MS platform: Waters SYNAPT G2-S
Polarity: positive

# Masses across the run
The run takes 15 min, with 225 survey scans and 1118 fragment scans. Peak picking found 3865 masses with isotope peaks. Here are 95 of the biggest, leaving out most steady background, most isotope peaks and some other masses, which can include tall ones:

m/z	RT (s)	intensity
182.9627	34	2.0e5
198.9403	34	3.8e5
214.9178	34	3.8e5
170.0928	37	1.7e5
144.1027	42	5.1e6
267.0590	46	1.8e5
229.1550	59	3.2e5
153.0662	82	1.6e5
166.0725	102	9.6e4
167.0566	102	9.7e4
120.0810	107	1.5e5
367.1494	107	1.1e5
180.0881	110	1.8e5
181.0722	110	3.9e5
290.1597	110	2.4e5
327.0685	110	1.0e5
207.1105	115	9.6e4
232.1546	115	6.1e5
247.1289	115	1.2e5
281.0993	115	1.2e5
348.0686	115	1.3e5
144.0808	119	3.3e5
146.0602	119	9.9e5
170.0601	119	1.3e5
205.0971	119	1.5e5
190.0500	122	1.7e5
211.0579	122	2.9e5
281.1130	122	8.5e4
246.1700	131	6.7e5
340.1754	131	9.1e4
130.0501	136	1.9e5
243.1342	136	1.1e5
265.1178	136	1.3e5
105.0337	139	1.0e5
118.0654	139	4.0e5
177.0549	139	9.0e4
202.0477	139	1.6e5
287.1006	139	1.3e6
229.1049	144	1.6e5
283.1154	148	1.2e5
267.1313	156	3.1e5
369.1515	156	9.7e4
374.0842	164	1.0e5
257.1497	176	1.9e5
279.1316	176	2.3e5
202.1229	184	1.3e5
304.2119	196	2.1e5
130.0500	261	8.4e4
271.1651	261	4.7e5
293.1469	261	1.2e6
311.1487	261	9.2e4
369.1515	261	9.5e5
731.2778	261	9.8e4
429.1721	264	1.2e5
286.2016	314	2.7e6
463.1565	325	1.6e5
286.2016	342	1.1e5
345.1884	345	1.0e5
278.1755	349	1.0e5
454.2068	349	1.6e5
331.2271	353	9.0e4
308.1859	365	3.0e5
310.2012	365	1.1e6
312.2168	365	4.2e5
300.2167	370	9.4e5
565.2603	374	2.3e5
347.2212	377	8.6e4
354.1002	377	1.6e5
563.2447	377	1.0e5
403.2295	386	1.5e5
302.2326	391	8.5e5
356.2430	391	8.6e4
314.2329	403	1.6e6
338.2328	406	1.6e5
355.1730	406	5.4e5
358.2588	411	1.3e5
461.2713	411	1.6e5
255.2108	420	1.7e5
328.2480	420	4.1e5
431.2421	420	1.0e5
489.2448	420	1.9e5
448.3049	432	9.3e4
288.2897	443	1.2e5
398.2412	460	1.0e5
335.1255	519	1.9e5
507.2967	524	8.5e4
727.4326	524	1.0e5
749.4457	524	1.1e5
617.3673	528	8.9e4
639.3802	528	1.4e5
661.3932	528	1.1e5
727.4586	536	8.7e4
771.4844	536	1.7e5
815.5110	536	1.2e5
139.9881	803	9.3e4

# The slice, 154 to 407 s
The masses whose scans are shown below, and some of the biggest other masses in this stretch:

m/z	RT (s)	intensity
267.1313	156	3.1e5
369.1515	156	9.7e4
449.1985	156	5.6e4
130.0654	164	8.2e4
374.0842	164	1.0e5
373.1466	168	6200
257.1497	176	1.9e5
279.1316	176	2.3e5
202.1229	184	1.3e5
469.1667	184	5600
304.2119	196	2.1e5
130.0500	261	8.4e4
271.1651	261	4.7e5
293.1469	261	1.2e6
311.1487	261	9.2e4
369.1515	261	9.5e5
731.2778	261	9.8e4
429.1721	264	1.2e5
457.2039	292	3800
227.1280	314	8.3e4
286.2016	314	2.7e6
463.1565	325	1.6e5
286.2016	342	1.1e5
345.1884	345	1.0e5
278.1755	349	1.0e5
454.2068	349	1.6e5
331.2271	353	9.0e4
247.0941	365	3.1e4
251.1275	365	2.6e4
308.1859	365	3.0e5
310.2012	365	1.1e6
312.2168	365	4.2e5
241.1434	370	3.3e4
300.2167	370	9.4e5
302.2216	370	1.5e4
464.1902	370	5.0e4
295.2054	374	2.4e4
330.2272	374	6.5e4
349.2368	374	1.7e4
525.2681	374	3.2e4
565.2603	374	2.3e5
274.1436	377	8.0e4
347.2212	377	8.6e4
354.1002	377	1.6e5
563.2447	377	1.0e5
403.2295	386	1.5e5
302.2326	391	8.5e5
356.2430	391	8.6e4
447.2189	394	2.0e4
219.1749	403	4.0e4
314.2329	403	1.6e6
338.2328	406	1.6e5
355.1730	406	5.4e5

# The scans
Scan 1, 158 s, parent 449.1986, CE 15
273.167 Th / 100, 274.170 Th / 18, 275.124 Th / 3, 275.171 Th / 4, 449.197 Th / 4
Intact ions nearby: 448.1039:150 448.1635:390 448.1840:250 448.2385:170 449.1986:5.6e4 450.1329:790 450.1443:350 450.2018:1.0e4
Likely formula C18H34O11 ([M+Na]+, ion C18H34NaO11+). Class: Organooxygen compounds.
Assigned peaks:
  273.167 C12H26NaO5+ loss of C6H8O6
  449.197 C18H34NaO11+ (precursor)

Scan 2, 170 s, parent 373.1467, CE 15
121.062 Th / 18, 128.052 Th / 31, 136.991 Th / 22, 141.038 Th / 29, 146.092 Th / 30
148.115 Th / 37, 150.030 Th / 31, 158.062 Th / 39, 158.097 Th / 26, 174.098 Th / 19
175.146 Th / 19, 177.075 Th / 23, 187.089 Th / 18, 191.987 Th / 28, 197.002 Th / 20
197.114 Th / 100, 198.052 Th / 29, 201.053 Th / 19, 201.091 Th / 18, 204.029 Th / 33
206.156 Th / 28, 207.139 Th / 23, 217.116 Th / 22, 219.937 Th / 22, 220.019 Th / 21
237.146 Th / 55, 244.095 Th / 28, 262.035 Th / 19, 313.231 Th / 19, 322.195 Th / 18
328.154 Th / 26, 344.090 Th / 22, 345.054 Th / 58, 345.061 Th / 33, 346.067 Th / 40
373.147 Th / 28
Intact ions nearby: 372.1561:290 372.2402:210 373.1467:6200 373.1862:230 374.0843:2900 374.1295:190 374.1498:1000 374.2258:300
Losses from the precursor: C6H8O6 to 197.114. Fragments with one fitting formula: 158.097 C11H12N+. Formula: undetermined. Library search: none.

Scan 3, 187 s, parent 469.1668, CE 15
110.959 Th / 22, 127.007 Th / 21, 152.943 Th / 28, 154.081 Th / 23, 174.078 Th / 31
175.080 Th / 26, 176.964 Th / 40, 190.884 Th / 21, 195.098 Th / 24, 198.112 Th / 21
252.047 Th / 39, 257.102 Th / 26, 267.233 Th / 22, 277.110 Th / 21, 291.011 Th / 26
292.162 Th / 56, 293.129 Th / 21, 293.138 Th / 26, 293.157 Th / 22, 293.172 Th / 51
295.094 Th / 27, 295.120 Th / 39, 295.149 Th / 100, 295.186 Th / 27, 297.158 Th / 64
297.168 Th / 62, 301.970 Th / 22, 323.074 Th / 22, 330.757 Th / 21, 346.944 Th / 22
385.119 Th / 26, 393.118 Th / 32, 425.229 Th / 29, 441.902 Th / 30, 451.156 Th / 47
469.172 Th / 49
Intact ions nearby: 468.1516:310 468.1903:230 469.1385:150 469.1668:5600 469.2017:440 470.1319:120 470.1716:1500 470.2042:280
Losses from the precursor: H2O to 451.156, C6H8O6 to 293.138. Formula: undetermined. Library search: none.

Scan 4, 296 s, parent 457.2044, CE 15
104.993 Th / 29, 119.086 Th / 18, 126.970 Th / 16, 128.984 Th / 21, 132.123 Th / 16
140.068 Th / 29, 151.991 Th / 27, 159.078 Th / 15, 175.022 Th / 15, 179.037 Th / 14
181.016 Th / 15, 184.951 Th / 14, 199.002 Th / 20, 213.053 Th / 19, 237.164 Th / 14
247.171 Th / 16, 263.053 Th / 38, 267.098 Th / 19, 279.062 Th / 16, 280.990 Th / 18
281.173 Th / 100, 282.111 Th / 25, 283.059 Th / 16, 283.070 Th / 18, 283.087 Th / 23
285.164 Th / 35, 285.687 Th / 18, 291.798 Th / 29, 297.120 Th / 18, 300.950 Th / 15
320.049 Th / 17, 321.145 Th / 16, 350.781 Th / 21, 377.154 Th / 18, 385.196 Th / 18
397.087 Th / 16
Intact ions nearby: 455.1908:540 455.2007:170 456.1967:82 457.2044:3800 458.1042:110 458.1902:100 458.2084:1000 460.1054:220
Losses from the precursor: C6H8O6 to 281.173. Fragments with one fitting formula: 119.086 C9H11+. Formula: undetermined. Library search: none.

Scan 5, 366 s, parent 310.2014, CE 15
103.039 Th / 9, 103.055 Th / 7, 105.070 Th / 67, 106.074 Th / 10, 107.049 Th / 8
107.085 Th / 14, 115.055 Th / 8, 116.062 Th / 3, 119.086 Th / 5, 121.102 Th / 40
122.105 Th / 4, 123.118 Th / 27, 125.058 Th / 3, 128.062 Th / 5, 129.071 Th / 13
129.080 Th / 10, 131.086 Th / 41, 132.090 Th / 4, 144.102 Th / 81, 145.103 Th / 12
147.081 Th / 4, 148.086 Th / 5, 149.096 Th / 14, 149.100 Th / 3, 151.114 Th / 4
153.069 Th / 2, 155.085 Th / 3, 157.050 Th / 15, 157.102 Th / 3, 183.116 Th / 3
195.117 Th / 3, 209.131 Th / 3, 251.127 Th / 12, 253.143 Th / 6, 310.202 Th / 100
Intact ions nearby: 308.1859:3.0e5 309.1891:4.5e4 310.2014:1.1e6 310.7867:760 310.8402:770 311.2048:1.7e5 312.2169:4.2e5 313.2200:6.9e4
A weak lead: CAR 10:3, C17H27NO4, [M+H]+.
Assigned peaks:
  103.039 C4H7O3+
  103.055 C8H7+
  105.070 C8H9+
  107.049 C7H7O+
  107.085 C8H11+
  115.055 C9H7+
  119.086 C9H11+ loss of C8H17NO4
  121.102 C9H13+ loss of C8H15NO4
  123.118 C9H15+ loss of C8H13NO4
  129.071 C10H9+
  131.086 C10H11+ loss of C7H17NO4
  144.102 C7H14NO2+ loss of C10H14O2
  147.081 C10H11O+ loss of C7H17NO3
  149.096 C10H13O+ loss of C7H15NO3
  157.050 C7H9O4+ loss of C10H19N
  251.127 C14H19O4+ loss of C3H9N
  253.143 C14H21O4+ loss of C3H7N
  310.202 C17H28NO4+ (precursor)

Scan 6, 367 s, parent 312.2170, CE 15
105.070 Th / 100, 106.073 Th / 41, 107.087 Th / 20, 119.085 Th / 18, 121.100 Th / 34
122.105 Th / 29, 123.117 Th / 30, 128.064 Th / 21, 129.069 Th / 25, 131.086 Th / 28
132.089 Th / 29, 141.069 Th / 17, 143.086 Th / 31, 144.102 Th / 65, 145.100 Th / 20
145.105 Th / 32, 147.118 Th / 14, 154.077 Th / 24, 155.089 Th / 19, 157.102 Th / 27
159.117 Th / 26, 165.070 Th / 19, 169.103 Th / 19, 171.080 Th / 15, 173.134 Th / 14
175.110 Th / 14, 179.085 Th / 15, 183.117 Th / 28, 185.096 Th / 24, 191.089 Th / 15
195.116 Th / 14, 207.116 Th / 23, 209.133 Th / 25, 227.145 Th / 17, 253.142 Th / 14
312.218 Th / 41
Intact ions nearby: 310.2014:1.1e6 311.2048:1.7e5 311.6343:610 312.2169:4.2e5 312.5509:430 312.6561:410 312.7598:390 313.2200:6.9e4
Best ion formula, uncertain: C17H30NO4+. A better scan would help confirm this.
Assigned peaks:
  105.070 C8H9+
  107.087 C8H11+
  119.085 C9H11+ loss of C8H19NO4
  121.100 C9H13+ loss of C8H17NO4
  123.117 C9H15+ loss of C8H15NO4
  129.069 C10H9+
  131.086 C10H11+
  141.069 C11H9+
  143.086 C11H11+
  144.102 C7H14NO2+ loss of C10H16O2
  145.100 C11H13+
  147.118 C11H15+ loss of C6H15NO4
  157.102 C12H13+
  159.117 C12H15+
  165.070 C13H9+
  171.080 C12H11O+
  183.117 C14H15+
  195.116 C15H15+
  209.133 C16H17+
  227.145 C16H19O+
  253.142 C14H21O4+ loss of C3H9N
  312.218 C17H30NO4+ (precursor)

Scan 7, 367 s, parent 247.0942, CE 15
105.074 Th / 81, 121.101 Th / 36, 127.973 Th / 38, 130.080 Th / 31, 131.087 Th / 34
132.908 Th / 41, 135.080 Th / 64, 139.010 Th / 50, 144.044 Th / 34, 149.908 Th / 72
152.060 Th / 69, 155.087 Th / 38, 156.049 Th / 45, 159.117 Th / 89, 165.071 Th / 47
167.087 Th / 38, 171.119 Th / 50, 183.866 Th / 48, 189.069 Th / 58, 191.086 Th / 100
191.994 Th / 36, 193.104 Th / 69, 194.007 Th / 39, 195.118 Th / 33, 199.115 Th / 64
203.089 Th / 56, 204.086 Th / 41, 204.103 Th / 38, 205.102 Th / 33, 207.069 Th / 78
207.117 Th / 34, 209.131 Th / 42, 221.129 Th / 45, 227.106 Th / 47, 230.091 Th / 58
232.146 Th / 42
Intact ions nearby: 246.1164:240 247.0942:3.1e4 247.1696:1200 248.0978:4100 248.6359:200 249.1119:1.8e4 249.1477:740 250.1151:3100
Best ion formula, uncertain: C14H15O4+. This ion alone may not settle the call. Some main peaks are unassigned, so the spectrum may be mixed.

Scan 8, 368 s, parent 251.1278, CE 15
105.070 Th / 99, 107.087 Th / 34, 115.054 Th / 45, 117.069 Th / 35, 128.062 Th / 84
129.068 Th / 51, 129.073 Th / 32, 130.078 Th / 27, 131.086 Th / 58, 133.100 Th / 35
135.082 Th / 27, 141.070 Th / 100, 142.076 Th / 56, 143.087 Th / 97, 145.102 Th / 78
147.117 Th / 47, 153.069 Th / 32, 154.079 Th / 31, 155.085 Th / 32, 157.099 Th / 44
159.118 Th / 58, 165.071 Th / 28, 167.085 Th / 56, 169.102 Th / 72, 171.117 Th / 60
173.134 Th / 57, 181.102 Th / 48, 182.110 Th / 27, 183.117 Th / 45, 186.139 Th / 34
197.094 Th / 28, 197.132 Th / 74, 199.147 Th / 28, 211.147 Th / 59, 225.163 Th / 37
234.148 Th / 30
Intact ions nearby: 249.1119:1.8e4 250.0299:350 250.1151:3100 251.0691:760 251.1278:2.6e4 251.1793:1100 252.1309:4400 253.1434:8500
Appears at about the same time as scan 5, which has this ion among its fragments, so it may be a piece formed before the scan. From this scan alone: Best ion formula, uncertain: C14H19O4+.
Assigned peaks:
  105.070 C8H9+ loss of C6H10O4
  107.087 C8H11+ loss of C6H8O4
  115.054 C9H7+ loss of C5H12O4
  117.069 C9H9+ loss of C5H10O4
  131.086 C10H11+ loss of C4H8O4
  133.100 C10H13+ loss of C4H6O4
  141.070 C11H9+
  145.102 C11H13+ loss of C3H6O4
  147.117 C11H15+ loss of C3H4O4
  155.085 C12H11+
  159.118 C12H15+ loss of C2H4O4
  165.071 C13H9+
  167.085 C13H11+
  169.102 C13H13+
  171.117 C13H15+ loss of CH4O4
  173.134 C13H17+ loss of CH2O4

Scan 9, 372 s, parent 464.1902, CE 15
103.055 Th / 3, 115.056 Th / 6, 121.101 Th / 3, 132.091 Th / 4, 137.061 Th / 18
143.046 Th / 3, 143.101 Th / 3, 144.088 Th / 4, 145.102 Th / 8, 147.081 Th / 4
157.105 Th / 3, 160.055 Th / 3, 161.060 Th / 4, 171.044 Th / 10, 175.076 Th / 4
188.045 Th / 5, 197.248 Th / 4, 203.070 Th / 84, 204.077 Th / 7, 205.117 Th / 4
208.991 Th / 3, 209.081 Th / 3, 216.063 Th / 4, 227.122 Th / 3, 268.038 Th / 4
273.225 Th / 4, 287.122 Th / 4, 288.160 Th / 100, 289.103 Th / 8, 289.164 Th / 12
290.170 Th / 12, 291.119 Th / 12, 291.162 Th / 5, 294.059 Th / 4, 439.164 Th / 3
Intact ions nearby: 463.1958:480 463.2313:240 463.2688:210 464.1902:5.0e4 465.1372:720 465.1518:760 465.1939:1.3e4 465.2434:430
Likely formula C23H29NO9 ([M+H]+, ion C23H30NO9+). Class: Organooxygen compounds.
Candidates for C23H29NO9 [M+H]+, with the chance of each:
  COc1cc(C=CC=CC(=O)N2CCCCC2)ccc1OC1OC(C(=O)O)C(O)C(O)C1O (in silico) 0.21
  COc1ccc(C=CC=CC(=O)N2CCCCC2)cc1OC1OC(C(=O)O)C(O)C(O)C1O (in silico) 0.03
  something else 0.76
Assigned peaks:
  115.056 C9H7+
  137.061 C8H9O2+
  145.102 C11H13+
  161.060 C10H9O2+
  171.044 C11H7O2+
  175.076 C11H11O2+
  203.070 C12H11O3+
  288.160 C17H22NO3+ loss of C6H8O6
  294.059 C13H12NO7+ loss of C10H18O2

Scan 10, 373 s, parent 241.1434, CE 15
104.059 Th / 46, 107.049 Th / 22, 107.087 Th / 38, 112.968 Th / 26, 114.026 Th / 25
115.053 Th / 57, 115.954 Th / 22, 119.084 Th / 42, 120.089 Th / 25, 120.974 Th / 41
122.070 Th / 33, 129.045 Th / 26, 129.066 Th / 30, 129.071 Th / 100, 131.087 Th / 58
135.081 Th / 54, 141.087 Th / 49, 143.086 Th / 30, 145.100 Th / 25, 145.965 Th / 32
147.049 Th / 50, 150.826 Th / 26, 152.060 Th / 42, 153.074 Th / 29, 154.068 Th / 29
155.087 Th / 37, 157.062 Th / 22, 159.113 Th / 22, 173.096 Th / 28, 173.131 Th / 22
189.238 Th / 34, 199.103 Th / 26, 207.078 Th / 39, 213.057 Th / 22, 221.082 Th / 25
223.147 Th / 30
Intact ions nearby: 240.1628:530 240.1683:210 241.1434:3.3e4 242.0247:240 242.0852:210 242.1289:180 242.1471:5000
Best ion formula, uncertain: C13H21O4+. Some main peaks are unassigned, so the spectrum may be mixed.

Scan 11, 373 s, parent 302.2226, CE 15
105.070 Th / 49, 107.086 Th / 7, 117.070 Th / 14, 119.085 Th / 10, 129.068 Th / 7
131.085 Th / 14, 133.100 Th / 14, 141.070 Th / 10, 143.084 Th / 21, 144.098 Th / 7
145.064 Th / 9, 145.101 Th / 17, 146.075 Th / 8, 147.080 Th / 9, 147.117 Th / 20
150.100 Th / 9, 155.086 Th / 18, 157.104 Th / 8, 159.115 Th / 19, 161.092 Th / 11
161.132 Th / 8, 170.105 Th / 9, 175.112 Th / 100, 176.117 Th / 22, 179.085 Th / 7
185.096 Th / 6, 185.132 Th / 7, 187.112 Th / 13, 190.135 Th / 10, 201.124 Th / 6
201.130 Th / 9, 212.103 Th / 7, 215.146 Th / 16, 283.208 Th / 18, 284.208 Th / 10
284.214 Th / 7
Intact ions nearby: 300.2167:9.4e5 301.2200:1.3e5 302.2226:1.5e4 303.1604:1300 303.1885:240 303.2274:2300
Candidate ion formulas, none certain: C18H28N3O+ 0.61. The first would be C18H27N3O as [M+H]+. Under C18H28N3O+: assigned ions: 190.135 C11H16N3+, 187.112 C13H15O+, 185.132 C14H17+, 185.096 C13H13O+, 175.112 C12H15O+, 161.132 C12H17+, 155.086 C12H11+, 147.117 C11H15+, 147.080 C10H11O+, 145.101 C11H13+, 145.064 C10H9O+, 141.070 C11H9+, 131.085 C10H11+, 119.085 C9H11+, 117.070 C9H9+, 107.086 C8H11+, 105.070 C8H9+. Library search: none.

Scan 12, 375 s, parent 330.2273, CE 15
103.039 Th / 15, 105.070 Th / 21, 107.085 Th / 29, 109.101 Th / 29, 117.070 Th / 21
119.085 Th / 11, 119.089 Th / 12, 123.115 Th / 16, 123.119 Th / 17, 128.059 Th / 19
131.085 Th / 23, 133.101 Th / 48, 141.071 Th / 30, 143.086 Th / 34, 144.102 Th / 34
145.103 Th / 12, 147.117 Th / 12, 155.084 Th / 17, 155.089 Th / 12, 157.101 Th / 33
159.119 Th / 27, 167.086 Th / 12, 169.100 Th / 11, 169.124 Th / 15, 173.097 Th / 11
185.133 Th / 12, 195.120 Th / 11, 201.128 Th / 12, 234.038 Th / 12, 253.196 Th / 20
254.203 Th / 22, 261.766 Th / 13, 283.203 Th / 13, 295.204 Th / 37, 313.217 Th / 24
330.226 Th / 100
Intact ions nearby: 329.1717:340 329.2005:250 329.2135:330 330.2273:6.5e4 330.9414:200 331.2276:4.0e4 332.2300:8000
Fragments with one fitting formula: 157.101 C12H13+, 147.117 C11H15+, 143.086 C11H11+, 141.071 C11H9+, 131.085 C10H11+, 105.070 C8H9+, 103.039 C4H7O3+. Formula: undetermined. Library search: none.

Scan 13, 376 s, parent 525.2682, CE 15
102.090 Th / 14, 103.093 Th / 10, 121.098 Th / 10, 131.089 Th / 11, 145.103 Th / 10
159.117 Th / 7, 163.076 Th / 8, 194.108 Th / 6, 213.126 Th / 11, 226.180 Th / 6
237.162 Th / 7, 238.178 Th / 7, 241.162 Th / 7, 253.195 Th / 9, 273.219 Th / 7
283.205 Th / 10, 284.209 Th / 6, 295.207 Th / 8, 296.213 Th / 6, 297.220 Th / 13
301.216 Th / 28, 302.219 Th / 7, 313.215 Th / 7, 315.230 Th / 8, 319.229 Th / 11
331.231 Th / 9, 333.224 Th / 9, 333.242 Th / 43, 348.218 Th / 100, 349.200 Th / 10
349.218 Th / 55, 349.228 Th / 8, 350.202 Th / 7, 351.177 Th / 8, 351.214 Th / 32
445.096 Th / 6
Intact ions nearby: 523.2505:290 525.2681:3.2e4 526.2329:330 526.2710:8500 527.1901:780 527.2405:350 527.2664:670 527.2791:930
Likely formula C27H40O10 ([M+H]+, ion C27H41O10+). A better scan would help confirm this.
Candidates for C27H40O10 [M+H]+, with the chance of each:
  CC12CC(=O)C3C(CCC4CC(O)CCC43C)C1CCC2C(=O)COC1OC(C(=O)O)C(O)C(O)C1O 0.06
  CC12CC(=O)C3C(CCC4CC(OC5OC(C(=O)O)C(O)C(O)C5O)CCC43C)C1CCC2C(=O)CO 0.06
  CC12CCC(=O)CC1CCC1C2CCC2(C)C1CCC2(O)C(=O)COC1OC(C(=O)O)C(O)C(O)C1O (in silico) 0.03
  something else 0.85
Assigned peaks:
  159.117 C12H15+
  163.076 C10H11O2+
  253.195 C19H25+
  273.219 C19H29O+
  283.205 C20H27O+
  295.207 C21H27O+
  297.220 C21H29O+
  301.216 C20H29O2+
  313.215 C21H29O2+
  315.230 C21H31O2+
  319.229 C20H31O3+
  333.224 C24H29O+
  333.242 C21H33O3+ loss of C6H8O7
  349.200 C20H29O5+ loss of C7H12O5
  349.218 C24H29O2+
  351.177 C19H27O6+ loss of C8H14O4
  351.214 C20H31O5+ loss of C7H10O5

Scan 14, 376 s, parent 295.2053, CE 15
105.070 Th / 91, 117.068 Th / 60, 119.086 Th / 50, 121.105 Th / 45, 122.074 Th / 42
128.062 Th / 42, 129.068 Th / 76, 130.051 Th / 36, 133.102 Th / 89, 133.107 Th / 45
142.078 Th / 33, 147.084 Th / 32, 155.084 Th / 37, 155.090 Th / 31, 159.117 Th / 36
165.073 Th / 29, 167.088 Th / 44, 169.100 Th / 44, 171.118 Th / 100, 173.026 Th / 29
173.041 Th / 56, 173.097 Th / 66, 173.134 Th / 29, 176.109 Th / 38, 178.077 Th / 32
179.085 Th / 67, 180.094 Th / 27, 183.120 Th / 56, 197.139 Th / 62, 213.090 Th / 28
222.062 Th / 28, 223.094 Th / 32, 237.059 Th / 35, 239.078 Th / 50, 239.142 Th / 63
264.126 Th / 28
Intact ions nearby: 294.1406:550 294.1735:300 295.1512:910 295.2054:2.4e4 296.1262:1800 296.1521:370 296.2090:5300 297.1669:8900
Best ion formula, uncertain: C21H27O+. Some main peaks are unassigned, so the spectrum may be mixed.

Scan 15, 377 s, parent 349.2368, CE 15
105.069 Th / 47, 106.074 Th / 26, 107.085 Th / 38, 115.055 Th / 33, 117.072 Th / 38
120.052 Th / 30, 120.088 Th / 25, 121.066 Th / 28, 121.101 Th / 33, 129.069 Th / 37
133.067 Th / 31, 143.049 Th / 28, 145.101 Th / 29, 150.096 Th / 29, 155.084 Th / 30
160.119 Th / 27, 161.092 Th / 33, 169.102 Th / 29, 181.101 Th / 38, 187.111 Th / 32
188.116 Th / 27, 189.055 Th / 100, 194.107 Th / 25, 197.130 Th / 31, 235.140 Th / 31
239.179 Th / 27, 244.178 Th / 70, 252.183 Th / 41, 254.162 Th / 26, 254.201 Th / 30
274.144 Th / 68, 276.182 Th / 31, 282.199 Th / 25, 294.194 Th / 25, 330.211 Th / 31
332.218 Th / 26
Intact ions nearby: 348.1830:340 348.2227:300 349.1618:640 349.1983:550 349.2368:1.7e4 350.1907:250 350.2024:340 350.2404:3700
Best ion formula, uncertain: C21H33O4+. Some main peaks are unassigned, so the spectrum may be mixed.

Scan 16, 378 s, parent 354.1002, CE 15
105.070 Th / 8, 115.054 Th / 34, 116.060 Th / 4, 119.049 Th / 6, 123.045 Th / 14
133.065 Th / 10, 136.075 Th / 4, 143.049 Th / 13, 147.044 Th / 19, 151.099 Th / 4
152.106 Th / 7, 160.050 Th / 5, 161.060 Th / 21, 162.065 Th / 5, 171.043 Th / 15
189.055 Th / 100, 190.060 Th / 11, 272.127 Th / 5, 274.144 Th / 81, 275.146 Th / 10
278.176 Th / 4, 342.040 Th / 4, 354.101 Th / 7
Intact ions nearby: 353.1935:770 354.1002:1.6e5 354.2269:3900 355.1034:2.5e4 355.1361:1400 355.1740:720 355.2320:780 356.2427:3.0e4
Likely formula C16H19NO6S ([M+H]+, ion C16H20NO6S+).
Candidates for C16H19NO6S [M+H]+, with the chance of each:
  O=C(C=CC=Cc1ccc(O)c(OS(=O)(=O)O)c1)N1CCCCC1 (in silico) 0.08
  O=C(C=CC=Cc1ccc(OS(=O)(=O)O)c(O)c1)N1CCCCC1 (in silico) 0.07
  something else 0.85
Assigned peaks:
  105.070 C8H9+
  115.054 C9H7+
  119.049 C8H7O+
  123.045 C7H7O2+
  133.065 C9H9O+
  143.049 C10H7O+
  147.044 C9H7O2+
  152.106 C9H14NO+
  161.060 C10H9O2+ loss of C6H11NO4S
  171.043 C11H7O2+ loss of C5H13NO4S
  189.055 C11H9O3+ loss of C5H11NO3S
  272.127 C16H18NO3+ loss of H2O3S
  274.144 C16H20NO3+ loss of SO3
  354.101 C16H20NO6S+ (precursor)

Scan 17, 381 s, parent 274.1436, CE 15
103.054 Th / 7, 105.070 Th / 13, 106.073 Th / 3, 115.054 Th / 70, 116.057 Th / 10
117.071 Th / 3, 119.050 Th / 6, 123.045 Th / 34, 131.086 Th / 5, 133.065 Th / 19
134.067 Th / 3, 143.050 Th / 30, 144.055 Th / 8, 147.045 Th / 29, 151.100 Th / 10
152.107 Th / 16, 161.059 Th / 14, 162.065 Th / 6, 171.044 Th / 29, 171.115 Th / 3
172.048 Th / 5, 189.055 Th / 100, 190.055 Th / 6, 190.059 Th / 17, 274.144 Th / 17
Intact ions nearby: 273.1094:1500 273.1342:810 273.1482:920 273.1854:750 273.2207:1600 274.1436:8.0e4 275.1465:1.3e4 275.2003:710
Appears at about the same time as scan 16, whose fragments include this mass, so it may be a piece broken off in the ion source. Without that clue: Ion formula C16H20NO3+; adduct and structure open.
Assigned peaks:
  103.054 C8H7+ loss of C8H13NO3
  105.070 C8H9+ loss of C8H11NO3
  115.054 C9H7+ loss of C7H13NO3
  119.050 C8H7O+ loss of C8H13NO2
  123.045 C7H7O2+ loss of C9H13NO
  131.086 C10H11+ loss of C6H9NO3
  133.065 C9H9O+ loss of C7H11NO2
  143.050 C10H7O+ loss of C6H13NO2
  147.045 C9H7O2+ loss of C7H13NO
  152.107 C9H14NO+ loss of C7H6O2
  161.059 C10H9O2+ loss of C6H11NO
  171.044 C11H7O2+ loss of C5H13NO
  189.055 C11H9O3+ loss of C5H11N
  274.144 C16H20NO3+ (precursor)

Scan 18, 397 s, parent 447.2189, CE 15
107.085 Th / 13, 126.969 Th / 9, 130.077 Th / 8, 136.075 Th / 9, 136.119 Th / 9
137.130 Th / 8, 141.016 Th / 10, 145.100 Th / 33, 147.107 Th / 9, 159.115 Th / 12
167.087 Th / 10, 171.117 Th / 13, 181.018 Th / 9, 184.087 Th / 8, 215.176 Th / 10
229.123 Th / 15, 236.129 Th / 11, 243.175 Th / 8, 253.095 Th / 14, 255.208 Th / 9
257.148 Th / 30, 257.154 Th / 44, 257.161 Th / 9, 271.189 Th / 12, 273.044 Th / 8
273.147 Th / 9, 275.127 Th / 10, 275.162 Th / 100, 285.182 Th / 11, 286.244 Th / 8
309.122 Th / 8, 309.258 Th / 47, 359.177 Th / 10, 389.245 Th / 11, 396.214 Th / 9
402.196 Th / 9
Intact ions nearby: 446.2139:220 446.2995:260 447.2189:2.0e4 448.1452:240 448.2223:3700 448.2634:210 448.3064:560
Losses from the precursor: C6H8O6 to 271.189. Fragments with one fitting formula: 107.085 C8H11+. Formula: undetermined. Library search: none.

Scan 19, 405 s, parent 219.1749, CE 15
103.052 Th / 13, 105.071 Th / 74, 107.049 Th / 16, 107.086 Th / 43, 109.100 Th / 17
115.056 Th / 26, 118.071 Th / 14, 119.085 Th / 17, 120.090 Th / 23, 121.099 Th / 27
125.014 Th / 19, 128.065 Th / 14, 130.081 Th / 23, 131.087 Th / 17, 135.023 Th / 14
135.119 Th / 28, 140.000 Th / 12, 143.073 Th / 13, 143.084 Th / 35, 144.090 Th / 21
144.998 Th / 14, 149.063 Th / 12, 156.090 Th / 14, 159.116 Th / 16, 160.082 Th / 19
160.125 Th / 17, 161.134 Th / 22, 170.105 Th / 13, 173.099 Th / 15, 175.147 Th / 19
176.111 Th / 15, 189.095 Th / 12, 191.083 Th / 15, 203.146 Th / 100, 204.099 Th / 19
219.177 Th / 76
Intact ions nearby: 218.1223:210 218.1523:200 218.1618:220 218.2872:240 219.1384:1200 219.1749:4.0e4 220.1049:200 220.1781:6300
Best ion formula, uncertain: C15H23O+. Some main peaks are unassigned, so the spectrum may be mixed.

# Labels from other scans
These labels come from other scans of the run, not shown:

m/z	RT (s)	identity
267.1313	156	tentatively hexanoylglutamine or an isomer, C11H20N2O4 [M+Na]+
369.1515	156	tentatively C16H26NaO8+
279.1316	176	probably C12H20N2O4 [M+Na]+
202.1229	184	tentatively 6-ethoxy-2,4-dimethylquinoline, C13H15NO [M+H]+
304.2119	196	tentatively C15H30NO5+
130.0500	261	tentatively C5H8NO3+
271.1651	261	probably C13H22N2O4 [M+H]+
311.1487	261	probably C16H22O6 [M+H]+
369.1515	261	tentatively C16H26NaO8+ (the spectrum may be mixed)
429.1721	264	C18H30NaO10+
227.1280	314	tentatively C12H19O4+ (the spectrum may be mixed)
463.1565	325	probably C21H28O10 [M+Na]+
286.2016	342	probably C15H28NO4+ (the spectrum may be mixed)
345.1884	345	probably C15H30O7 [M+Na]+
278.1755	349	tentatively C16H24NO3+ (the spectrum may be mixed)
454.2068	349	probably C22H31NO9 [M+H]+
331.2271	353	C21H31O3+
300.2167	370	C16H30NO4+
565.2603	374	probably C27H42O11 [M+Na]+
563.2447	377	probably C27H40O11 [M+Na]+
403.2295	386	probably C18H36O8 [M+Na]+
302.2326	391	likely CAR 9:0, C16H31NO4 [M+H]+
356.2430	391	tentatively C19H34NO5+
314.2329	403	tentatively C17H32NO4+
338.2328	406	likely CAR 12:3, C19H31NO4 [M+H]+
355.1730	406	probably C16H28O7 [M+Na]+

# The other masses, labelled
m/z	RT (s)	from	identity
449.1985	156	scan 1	probably C18H34O11 [M+Na]+
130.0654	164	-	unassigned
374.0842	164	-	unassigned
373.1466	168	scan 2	unassigned
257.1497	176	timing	probably [M+H]+ of the molecule that gives 279.1316 (C12H20N2O4)
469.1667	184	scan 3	unassigned
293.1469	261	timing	probably [M+Na]+ of the molecule that gives 271.1651 (C13H22N2O4)
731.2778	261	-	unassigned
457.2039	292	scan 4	unassigned
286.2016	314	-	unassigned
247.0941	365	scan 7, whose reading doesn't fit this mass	unassigned
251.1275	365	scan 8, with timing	C14H19O4+, probably an in-source fragment of the molecule that gives 310.2012 (tentatively CAR 10:3)
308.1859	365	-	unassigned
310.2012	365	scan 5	tentatively CAR 10:3, C17H27NO4 [M+H]+
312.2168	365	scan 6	tentatively C17H30NO4+
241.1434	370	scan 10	tentatively C13H21O4+ (the spectrum may be mixed)
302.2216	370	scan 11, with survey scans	probably an isotope peak of 300.2167
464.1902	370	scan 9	probably C23H29NO9 [M+H]+
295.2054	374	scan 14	tentatively C21H27O+ (the spectrum may be mixed)
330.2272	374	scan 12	unassigned
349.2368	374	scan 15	tentatively C21H33O4+ (the spectrum may be mixed)
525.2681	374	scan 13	probably C27H40O10 [M+H]+
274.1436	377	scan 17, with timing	C16H20NO3+, probably an in-source fragment of the molecule that gives 354.1002 (C16H19NO6S)
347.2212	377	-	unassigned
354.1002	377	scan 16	probably C16H19NO6S [M+H]+
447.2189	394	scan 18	unassigned
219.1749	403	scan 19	tentatively C15H23O+ (the spectrum may be mixed)

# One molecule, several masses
- At 176 s, 2 masses probably come from one molecule, C12H20N2O4: 279.1316 [M+Na]+ and 257.1497 [M+H]+.
- At 261 s, 2 masses probably come from one molecule, C13H22N2O4: 271.1651 [M+H]+ and 293.1469 [M+Na]+.
- At 365 s, 2 masses probably come from one molecule, tentatively CAR 10:3 (C17H27NO4): 310.2012 [M+H]+ and 251.1275 fragment.
- At 377 s, 2 masses probably come from one molecule, C16H19NO6S: 354.1002 [M+H]+ and 274.1436 fragment.